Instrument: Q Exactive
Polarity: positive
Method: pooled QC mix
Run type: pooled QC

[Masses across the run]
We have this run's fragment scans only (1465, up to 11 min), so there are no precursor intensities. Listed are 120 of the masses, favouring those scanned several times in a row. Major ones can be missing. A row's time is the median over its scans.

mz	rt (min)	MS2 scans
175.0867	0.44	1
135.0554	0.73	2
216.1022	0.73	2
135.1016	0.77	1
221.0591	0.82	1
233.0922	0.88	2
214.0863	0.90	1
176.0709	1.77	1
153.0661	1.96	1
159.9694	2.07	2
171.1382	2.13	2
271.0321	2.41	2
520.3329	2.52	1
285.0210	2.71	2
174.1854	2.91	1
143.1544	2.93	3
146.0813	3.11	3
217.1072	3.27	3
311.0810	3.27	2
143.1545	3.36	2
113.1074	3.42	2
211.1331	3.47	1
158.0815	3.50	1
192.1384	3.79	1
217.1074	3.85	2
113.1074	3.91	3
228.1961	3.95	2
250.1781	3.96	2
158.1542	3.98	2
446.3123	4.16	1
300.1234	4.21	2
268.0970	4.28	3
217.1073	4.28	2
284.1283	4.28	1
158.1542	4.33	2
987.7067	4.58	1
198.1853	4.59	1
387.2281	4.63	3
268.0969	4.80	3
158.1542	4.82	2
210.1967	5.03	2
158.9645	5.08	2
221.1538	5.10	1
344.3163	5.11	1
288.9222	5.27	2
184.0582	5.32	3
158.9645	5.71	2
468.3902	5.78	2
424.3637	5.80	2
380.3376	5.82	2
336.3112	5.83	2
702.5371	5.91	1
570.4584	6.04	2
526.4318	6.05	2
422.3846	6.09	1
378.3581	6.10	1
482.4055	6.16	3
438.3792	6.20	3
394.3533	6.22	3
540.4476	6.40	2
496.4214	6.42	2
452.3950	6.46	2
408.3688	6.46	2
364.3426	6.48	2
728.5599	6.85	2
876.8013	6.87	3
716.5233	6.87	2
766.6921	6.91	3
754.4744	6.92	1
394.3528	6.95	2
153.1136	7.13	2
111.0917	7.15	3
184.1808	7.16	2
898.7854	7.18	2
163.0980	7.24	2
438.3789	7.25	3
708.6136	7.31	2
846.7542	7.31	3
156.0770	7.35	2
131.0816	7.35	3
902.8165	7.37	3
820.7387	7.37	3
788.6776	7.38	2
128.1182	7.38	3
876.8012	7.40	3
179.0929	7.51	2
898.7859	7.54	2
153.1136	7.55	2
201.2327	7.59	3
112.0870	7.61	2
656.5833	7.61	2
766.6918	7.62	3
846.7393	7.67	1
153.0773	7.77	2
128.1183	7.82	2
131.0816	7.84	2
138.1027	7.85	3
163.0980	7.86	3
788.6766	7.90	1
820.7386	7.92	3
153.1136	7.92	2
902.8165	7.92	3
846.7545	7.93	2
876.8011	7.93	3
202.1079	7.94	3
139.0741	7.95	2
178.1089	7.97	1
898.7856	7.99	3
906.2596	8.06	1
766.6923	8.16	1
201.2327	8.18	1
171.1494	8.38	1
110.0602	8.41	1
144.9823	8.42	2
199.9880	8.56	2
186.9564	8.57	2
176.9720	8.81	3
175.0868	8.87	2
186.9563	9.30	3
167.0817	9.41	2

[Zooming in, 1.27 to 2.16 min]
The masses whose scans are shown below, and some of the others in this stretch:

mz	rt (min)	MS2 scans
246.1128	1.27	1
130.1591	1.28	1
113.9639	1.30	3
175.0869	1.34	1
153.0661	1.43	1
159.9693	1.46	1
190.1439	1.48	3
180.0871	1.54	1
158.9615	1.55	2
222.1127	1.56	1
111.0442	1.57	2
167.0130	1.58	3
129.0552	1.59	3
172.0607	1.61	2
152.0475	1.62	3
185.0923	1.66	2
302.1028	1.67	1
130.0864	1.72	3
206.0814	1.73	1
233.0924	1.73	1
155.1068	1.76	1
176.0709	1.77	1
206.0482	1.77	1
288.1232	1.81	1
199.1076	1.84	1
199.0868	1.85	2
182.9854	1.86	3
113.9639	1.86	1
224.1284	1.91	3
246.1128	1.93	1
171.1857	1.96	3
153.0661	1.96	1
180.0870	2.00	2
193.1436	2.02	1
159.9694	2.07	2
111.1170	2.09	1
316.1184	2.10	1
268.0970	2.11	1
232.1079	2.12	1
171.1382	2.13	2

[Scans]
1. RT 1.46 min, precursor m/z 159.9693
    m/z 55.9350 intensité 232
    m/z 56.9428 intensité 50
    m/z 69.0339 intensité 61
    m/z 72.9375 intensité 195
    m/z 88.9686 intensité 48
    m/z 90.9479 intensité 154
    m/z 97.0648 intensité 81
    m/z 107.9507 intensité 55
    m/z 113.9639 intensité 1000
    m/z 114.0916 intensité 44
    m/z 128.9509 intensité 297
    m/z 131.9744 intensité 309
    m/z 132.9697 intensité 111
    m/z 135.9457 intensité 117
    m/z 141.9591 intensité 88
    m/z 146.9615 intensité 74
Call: Likely inorganic or metal-containing ion.

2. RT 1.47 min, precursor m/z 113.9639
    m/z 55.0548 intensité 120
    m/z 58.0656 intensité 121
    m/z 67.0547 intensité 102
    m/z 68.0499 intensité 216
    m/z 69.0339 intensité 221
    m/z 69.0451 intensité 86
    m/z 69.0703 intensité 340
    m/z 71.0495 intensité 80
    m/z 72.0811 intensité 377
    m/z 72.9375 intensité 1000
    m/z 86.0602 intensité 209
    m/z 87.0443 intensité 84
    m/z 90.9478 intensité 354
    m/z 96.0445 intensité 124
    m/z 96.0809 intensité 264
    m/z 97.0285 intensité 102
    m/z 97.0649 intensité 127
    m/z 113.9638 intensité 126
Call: Probably not a sample metabolite as such: iron adduct ion, FeC2H4NO+. A better scan would help confirm this.

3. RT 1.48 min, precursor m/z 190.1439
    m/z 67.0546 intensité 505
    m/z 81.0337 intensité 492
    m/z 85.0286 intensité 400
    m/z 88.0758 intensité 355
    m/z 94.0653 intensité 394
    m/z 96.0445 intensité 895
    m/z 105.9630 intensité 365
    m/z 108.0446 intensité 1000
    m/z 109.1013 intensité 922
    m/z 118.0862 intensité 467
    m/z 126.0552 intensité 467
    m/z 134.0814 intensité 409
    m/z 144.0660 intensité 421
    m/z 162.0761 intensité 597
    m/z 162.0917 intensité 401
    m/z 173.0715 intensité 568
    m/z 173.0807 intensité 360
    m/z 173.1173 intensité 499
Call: Ion formula C9H20NO3+; adduct and structure open.
Annotated peaks:
67.0546 C5H7+
81.0337 C5H5O+
85.0286 C4H5O2+
109.1013 C8H13+
173.1173 C9H17O3+ (NH3 lost)

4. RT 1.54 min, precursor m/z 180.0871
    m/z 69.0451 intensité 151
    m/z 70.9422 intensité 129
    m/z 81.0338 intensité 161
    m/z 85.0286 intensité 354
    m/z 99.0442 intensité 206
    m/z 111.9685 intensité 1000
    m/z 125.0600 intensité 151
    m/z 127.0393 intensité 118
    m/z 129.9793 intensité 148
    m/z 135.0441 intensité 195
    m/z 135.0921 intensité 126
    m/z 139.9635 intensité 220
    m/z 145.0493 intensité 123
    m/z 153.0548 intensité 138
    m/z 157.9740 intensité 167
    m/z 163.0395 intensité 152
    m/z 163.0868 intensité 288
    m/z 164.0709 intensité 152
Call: Ion formula probably C6H14NO5+. Some main peaks are unassigned, so the spectrum may be mixed.

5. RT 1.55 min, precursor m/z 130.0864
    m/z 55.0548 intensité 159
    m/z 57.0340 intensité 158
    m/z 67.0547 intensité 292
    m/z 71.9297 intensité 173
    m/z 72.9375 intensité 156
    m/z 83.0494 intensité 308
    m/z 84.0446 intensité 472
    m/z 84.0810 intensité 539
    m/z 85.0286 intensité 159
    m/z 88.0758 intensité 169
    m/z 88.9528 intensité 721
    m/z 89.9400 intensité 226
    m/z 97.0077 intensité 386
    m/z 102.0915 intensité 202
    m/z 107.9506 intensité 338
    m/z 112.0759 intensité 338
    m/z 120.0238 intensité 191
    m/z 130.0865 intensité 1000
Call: Likely formula C6H11NO2 ([M+H]+, ion C6H12NO2+).
Annotated peaks:
55.0548 C4H7+ (C2H5NO2 lost)
57.0340 C3H5O+ (C3H7NO lost)
67.0547 C5H7+ (CH5NO2 lost)
83.0494 C5H7O+ (CH5NO lost)
84.0446 C4H6NO+ (C2H6O lost)
84.0810 C5H10N+ (CH2O2 lost)
85.0286 C4H5O2+ (C2H7N lost)
88.0758 C4H10NO+ (C2H2O lost)
102.0915 C5H12NO+ (CO lost)
112.0759 C6H10NO+ (H2O lost)
130.0865 C6H12NO2+ (precursor)

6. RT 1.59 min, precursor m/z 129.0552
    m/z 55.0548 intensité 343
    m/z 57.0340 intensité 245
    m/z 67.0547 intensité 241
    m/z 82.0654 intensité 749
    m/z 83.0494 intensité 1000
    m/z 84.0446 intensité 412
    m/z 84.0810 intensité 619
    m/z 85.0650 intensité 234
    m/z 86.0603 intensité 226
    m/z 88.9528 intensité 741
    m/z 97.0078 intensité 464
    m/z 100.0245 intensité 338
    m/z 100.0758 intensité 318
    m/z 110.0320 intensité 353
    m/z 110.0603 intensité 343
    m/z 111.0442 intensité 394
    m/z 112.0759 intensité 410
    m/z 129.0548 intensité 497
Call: Mass differences fit H2O to 111.0442, CO2 to 85.0650, CH2O2 to 83.0494, C2H2O3 to 55.0548. By mass alone: 111.0442 C6H7O2+, 85.0650 C5H9O+, 84.0446 C4H6NO+, 83.0494 C5H7O+, 67.0547 C5H7+.

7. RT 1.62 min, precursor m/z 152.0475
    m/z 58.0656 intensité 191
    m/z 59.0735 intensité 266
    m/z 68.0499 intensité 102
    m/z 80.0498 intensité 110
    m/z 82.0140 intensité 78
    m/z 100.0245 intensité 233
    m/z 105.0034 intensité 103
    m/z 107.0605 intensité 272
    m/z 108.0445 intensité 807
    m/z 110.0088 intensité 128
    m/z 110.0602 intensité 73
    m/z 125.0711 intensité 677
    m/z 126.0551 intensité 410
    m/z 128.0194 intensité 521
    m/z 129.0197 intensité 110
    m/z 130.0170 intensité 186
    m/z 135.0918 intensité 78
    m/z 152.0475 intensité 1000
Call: By mass alone: 108.0445 C6H6NO+, 80.0498 C5H6N+, 68.0499 C4H6N+, 58.0656 C3H8N+.

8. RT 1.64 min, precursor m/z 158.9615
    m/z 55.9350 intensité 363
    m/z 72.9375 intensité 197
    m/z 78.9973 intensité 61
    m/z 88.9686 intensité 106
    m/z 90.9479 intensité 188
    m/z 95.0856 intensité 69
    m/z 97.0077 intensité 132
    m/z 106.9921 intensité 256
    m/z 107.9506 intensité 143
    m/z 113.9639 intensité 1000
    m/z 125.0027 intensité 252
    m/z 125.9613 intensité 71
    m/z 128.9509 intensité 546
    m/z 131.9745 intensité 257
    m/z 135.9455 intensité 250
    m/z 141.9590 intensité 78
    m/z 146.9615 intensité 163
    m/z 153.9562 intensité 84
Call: Likely salt cluster ion.

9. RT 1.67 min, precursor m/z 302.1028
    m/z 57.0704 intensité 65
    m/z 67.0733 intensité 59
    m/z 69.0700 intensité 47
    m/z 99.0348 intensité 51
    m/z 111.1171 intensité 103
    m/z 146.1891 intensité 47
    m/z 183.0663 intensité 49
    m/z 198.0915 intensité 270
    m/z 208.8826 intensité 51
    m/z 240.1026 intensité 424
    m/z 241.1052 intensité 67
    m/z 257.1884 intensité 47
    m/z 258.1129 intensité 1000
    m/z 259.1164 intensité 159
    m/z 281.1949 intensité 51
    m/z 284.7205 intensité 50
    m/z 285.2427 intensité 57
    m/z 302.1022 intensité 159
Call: Mass differences fit CO2 to 258.1129. Tentative formulas, best first: C16H16NO5+ 0.88. The first would be C16H15NO5 as [M+H]+. Assuming C16H16NO5+: assigned product ions: 258.1129 C15H16NO3+, 240.1026 C15H14NO2+, 198.0915 C13H12NO+, 183.0663 C9H11O4+, 69.0700 C5H9+, 57.0704 C4H9+.

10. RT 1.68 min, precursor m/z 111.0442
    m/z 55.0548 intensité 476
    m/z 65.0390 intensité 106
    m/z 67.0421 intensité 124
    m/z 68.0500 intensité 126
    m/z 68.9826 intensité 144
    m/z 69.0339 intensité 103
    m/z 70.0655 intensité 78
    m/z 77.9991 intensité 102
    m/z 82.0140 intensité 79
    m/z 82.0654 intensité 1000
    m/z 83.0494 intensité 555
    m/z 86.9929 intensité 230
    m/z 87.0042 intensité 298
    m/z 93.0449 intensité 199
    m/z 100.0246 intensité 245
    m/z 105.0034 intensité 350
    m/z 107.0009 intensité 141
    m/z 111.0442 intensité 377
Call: Likely formula C6H6O2 ([M+H]+, ion C6H7O2+).

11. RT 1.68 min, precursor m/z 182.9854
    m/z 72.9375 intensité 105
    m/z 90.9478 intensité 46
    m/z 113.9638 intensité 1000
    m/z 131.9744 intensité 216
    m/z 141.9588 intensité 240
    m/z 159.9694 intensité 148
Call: Likely inorganic or metal-containing ion.

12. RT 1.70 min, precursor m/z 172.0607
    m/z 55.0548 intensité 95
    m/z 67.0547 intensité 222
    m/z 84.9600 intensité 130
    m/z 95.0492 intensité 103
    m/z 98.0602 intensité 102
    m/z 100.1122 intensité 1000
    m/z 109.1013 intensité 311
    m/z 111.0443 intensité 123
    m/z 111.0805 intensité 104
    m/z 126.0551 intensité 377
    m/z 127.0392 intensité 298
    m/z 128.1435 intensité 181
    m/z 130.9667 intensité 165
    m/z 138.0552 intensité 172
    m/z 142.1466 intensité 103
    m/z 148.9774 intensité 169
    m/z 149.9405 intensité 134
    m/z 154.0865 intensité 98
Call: Ion formula C7H10NO4+; adduct and structure open. A better scan would help confirm this. Some main peaks are unassigned, so the spectrum may be mixed.

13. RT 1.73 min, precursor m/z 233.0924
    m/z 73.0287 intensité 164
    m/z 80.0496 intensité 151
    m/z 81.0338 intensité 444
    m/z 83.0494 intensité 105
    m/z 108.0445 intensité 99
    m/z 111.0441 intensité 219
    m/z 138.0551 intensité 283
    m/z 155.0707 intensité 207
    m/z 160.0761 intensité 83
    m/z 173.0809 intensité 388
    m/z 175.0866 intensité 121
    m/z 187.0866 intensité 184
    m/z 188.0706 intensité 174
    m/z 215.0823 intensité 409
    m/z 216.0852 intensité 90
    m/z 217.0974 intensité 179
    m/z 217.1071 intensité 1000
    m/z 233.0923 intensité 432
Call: Ion formula C12H13N2O3+; adduct and structure open.
Annotated peaks:
73.0287 C3H5O2+ (C9H8N2O lost)
80.0496 C5H6N+ (C7H7NO3 lost)
81.0338 C5H5O+ (C7H8N2O2 lost)
83.0494 C5H7O+ (C7H6N2O2 lost)
108.0445 C6H6NO+ (C6H7NO2 lost)
111.0441 C6H7O2+ (C6H6N2O lost)
138.0551 C7H8NO2+ (C5H5NO lost)
155.0707 C8H11O3+ (C4H2N2 lost)
160.0761 C10H10NO+ (C2H3NO2 lost)
187.0866 C11H11N2O+ (CH2O2 lost)
188.0706 C11H10NO2+ (CH3NO lost)
215.0823 C12H11N2O2+ (H2O lost)
233.0923 C12H13N2O3+ (precursor)

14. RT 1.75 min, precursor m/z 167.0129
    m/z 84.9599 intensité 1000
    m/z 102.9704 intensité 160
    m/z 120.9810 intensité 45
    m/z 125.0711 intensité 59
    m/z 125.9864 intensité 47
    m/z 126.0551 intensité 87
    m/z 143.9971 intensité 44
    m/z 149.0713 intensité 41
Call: Probably not a sample metabolite as such: calcium adduct ion, CaC5H7N2O2+.

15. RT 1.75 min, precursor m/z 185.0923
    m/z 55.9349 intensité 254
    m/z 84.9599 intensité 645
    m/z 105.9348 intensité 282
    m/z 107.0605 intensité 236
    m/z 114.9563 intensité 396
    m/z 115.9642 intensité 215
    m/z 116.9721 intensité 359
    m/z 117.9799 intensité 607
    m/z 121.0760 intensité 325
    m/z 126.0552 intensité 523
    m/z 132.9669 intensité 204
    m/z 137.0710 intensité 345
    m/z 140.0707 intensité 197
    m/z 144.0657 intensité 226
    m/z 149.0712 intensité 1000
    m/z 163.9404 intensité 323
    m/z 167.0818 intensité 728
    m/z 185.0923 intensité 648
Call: Ion formula C8H13N2O3+; adduct and structure open.

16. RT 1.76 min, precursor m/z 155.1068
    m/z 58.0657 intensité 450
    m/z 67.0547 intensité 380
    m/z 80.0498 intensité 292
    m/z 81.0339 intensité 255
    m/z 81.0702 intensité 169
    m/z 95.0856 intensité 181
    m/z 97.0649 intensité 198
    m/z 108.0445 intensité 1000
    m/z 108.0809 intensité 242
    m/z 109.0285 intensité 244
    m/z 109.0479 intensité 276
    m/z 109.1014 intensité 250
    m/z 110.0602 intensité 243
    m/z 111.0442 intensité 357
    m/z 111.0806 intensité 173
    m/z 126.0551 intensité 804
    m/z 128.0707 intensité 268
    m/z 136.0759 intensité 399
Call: Likely formula C9H14O2 ([M+H]+, ion C9H15O2+). Some main peaks are unassigned, so the spectrum may be mixed.

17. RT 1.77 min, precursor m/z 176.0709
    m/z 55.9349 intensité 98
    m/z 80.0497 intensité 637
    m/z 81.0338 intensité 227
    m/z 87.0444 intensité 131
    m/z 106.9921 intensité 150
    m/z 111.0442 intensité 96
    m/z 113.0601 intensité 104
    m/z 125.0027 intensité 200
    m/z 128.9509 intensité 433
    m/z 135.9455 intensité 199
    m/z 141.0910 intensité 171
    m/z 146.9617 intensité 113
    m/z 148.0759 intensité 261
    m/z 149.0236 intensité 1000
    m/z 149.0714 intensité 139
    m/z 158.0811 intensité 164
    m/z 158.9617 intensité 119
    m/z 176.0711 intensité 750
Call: Ion formula C10H10NO2+; adduct and structure open. A better scan would help confirm this.

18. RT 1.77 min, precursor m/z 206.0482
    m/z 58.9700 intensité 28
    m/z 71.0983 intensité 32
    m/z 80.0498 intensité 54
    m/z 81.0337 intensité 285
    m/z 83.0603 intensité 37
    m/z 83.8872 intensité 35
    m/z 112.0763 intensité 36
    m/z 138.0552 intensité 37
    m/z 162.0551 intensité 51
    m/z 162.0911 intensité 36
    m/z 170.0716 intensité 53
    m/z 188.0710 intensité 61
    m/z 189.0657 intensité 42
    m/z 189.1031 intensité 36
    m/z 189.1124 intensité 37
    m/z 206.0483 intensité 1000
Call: Tentatively 2-(furan-2-ylmethylamino)ethanesulfonic acid, O=S(=O)(O)CCNCc1ccco1 or a related isomer (C7H11NO4S, [M+H]+).

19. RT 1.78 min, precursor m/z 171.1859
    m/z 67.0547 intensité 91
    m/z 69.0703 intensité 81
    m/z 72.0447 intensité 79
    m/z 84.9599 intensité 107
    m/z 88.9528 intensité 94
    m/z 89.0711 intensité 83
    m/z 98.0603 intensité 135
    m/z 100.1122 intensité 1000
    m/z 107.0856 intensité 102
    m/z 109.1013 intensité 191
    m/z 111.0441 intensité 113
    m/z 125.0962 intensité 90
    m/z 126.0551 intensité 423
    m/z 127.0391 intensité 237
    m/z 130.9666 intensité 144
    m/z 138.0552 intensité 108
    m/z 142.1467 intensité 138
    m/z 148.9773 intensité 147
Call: Likely formula C10H22N2 ([M+H]+, ion C10H23N2+). Some main peaks are unassigned, so the spectrum may be mixed.

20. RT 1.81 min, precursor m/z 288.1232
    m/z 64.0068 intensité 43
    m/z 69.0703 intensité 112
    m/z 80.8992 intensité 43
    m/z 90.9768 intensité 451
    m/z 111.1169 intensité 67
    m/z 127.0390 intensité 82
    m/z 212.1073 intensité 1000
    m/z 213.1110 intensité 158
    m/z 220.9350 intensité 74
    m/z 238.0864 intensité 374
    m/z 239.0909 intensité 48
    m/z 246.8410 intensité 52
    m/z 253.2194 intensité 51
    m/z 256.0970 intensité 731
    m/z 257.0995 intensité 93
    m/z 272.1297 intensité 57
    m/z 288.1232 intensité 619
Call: Likely formula C16H17NO4 ([M+H]+, ion C16H18NO4+).
Possible structures for C16H17NO4 [M+H]+ (probability):
COC1C=CC2=CC(=O)N3CCC4=C(CC(=O)OC4)C23C1 (12%)
not listed (88%)
Annotated peaks:
69.0703 C5H9+
127.0390 C6H7O3+ (C10H11NO lost)
212.1073 C14H14NO+ (C2H4O3 lost)
238.0864 C15H12NO2+
256.0970 C15H14NO3+ (CH4O lost)
288.1232 C16H18NO4+ (precursor)

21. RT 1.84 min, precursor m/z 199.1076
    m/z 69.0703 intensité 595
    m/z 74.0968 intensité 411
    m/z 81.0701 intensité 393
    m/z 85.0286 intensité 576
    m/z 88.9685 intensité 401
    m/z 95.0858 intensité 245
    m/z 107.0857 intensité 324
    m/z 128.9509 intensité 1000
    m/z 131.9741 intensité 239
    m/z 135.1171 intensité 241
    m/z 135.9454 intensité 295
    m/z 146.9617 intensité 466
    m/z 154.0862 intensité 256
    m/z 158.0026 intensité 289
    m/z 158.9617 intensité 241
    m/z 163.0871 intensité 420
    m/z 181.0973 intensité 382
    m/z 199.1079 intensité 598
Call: Ion formula probably C9H15N2O3+. A better scan would help confirm this.

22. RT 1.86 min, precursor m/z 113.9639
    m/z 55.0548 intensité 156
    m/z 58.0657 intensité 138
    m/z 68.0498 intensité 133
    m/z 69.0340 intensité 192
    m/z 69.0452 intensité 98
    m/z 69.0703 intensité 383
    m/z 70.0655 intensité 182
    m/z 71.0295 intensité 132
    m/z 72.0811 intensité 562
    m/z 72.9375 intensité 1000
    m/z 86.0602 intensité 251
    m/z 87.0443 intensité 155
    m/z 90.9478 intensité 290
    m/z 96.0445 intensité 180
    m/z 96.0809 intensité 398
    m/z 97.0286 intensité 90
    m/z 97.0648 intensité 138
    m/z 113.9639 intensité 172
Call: Probably not a sample metabolite as such: iron adduct ion, FeC2H4NO+. A better scan would help confirm this.

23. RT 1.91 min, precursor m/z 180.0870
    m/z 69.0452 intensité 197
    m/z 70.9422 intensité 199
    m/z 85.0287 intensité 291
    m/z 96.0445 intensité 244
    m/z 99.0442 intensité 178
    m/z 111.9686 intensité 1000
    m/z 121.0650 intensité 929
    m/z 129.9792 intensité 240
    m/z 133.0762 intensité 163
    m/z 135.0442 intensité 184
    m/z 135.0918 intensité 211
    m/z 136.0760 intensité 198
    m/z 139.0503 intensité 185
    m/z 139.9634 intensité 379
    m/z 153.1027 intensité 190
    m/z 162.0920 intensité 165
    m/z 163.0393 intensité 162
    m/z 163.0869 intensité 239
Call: Ion formula C6H14NO5+; adduct and structure open. A better scan would help confirm this. Some main peaks are unassigned, so the spectrum may be mixed.

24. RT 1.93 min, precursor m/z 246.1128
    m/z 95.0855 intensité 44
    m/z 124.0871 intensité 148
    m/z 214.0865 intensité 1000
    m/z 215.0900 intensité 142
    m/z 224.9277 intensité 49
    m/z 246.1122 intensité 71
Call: Ion formula probably C14H16NO3+.
Annotated peaks:
95.0855 C7H11+ (C7H5NO3 lost)
214.0865 C13H12NO2+ (CH4O lost)
246.1122 C14H16NO3+ (precursor)

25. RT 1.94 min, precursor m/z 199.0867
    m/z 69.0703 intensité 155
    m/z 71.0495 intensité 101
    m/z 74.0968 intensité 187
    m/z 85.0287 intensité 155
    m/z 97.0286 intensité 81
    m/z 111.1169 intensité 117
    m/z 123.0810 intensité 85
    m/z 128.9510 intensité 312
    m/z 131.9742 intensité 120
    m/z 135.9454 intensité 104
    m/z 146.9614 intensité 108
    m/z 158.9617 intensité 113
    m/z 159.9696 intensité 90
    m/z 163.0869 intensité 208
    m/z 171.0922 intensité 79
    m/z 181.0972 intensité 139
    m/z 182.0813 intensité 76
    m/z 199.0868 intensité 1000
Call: Ion formula probably C12H11N2O+. A better scan would help confirm this.

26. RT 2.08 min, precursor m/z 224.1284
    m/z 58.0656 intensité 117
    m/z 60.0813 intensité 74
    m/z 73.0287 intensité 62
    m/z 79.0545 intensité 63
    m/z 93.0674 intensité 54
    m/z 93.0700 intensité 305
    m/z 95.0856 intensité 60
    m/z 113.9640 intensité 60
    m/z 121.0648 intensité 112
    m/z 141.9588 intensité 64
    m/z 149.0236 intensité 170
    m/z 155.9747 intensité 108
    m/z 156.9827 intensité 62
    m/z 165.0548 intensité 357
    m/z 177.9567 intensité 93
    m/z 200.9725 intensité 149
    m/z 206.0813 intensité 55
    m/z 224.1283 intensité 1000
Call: Ion formula probably C12H18NO3+.
Annotated peaks:
58.0656 C3H8N+ (C9H10O3 lost)
60.0813 C3H10N+ (C9H8O3 lost)
73.0287 C3H5O2+ (C9H13NO lost)
79.0545 C6H7+ (C6H11NO3 lost)
93.0700 C7H9+ (C5H9NO3 lost)
95.0856 C7H11+ (C5H7NO3 lost)
121.0648 C8H9O+ (C4H9NO2 lost)
165.0548 C9H9O3+ (C3H9N lost)
224.1283 C12H18NO3+ (precursor)

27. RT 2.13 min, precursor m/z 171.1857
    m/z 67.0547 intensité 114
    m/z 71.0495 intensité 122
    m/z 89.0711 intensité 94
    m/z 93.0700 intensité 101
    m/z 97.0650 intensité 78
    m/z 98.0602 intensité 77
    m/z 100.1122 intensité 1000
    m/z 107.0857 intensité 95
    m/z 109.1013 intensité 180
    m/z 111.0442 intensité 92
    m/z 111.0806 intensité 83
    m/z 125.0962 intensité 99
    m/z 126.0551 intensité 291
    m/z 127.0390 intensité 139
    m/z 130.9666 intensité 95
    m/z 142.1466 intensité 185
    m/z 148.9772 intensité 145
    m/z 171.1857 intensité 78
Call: Likely formula C10H22N2 ([M+H]+, ion C10H23N2+).
Annotated peaks:
67.0547 C5H7+
93.0700 C7H9+
100.1122 C6H14N+ (C4H9N lost)
171.1857 C10H23N2+ (precursor)

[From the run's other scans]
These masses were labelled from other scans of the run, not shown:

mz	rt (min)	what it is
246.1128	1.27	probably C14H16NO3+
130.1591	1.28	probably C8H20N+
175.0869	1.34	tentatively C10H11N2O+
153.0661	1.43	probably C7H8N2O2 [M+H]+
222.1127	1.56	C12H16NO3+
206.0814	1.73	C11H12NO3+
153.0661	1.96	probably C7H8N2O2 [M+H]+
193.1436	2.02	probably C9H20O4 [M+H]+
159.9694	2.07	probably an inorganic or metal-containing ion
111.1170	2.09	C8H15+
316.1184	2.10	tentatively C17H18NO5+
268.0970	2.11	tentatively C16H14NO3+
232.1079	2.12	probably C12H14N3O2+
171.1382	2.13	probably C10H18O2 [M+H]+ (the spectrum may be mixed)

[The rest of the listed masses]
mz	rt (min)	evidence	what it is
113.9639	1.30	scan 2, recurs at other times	probably an iron adduct ion (perhaps background, or a peak's tail)
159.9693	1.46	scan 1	probably an inorganic or metal-containing ion
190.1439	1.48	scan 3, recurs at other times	C9H20NO3+ (perhaps background, or a peak's tail)
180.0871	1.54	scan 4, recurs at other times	tentatively C6H14NO5+ (the spectrum may be mixed) (perhaps background, or a peak's tail)
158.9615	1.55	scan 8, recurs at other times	probably a salt cluster ion (perhaps background, or a peak's tail)
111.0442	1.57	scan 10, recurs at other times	probably C6H6O2 [M+H]+ (perhaps background, or a peak's tail)
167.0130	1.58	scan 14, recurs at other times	probably a calcium adduct ion (perhaps background, or a peak's tail)
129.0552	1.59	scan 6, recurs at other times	not assigned (perhaps background, or a peak's tail)
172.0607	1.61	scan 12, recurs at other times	probably C7H10NO4+ (the spectrum may be mixed) (perhaps background, or a peak's tail)
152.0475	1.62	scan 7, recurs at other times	not assigned (perhaps background, or a peak's tail)
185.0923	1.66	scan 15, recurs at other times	probably C8H13N2O3+ (perhaps background, or a peak's tail)
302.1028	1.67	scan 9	not assigned
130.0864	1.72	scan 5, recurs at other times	probably C6H11NO2 [M+H]+ (perhaps background, or a peak's tail)
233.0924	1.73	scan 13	C12H13N2O3+
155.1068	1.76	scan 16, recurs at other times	probably C9H14O2 [M+H]+ (the spectrum may be mixed) (perhaps background, or a peak's tail)
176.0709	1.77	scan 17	probably C10H10NO2+
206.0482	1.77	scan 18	tentatively 2-(furan-2-ylmethylamino)ethanesulfonic acid or an isomer, C7H11NO4S [M+H]+
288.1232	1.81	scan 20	probably C16H17NO4 [M+H]+
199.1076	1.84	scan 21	tentatively C9H15N2O3+
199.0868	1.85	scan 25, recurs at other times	tentatively C12H11N2O+ (perhaps background, or a peak's tail)
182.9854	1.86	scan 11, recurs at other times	probably an inorganic or metal-containing ion (perhaps background, or a peak's tail)
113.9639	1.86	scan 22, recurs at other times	probably an iron adduct ion (perhaps background, or a peak's tail)
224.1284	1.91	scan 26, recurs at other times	tentatively C12H18NO3+ (perhaps background, or a peak's tail)
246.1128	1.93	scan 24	tentatively C14H16NO3+
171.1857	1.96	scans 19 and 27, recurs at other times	probably C10H22N2 [M+H]+ (the spectrum may be mixed) (perhaps background, or a peak's tail)
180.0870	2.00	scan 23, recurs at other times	probably C6H14NO5+ (the spectrum may be mixed) (perhaps background, or a peak's tail)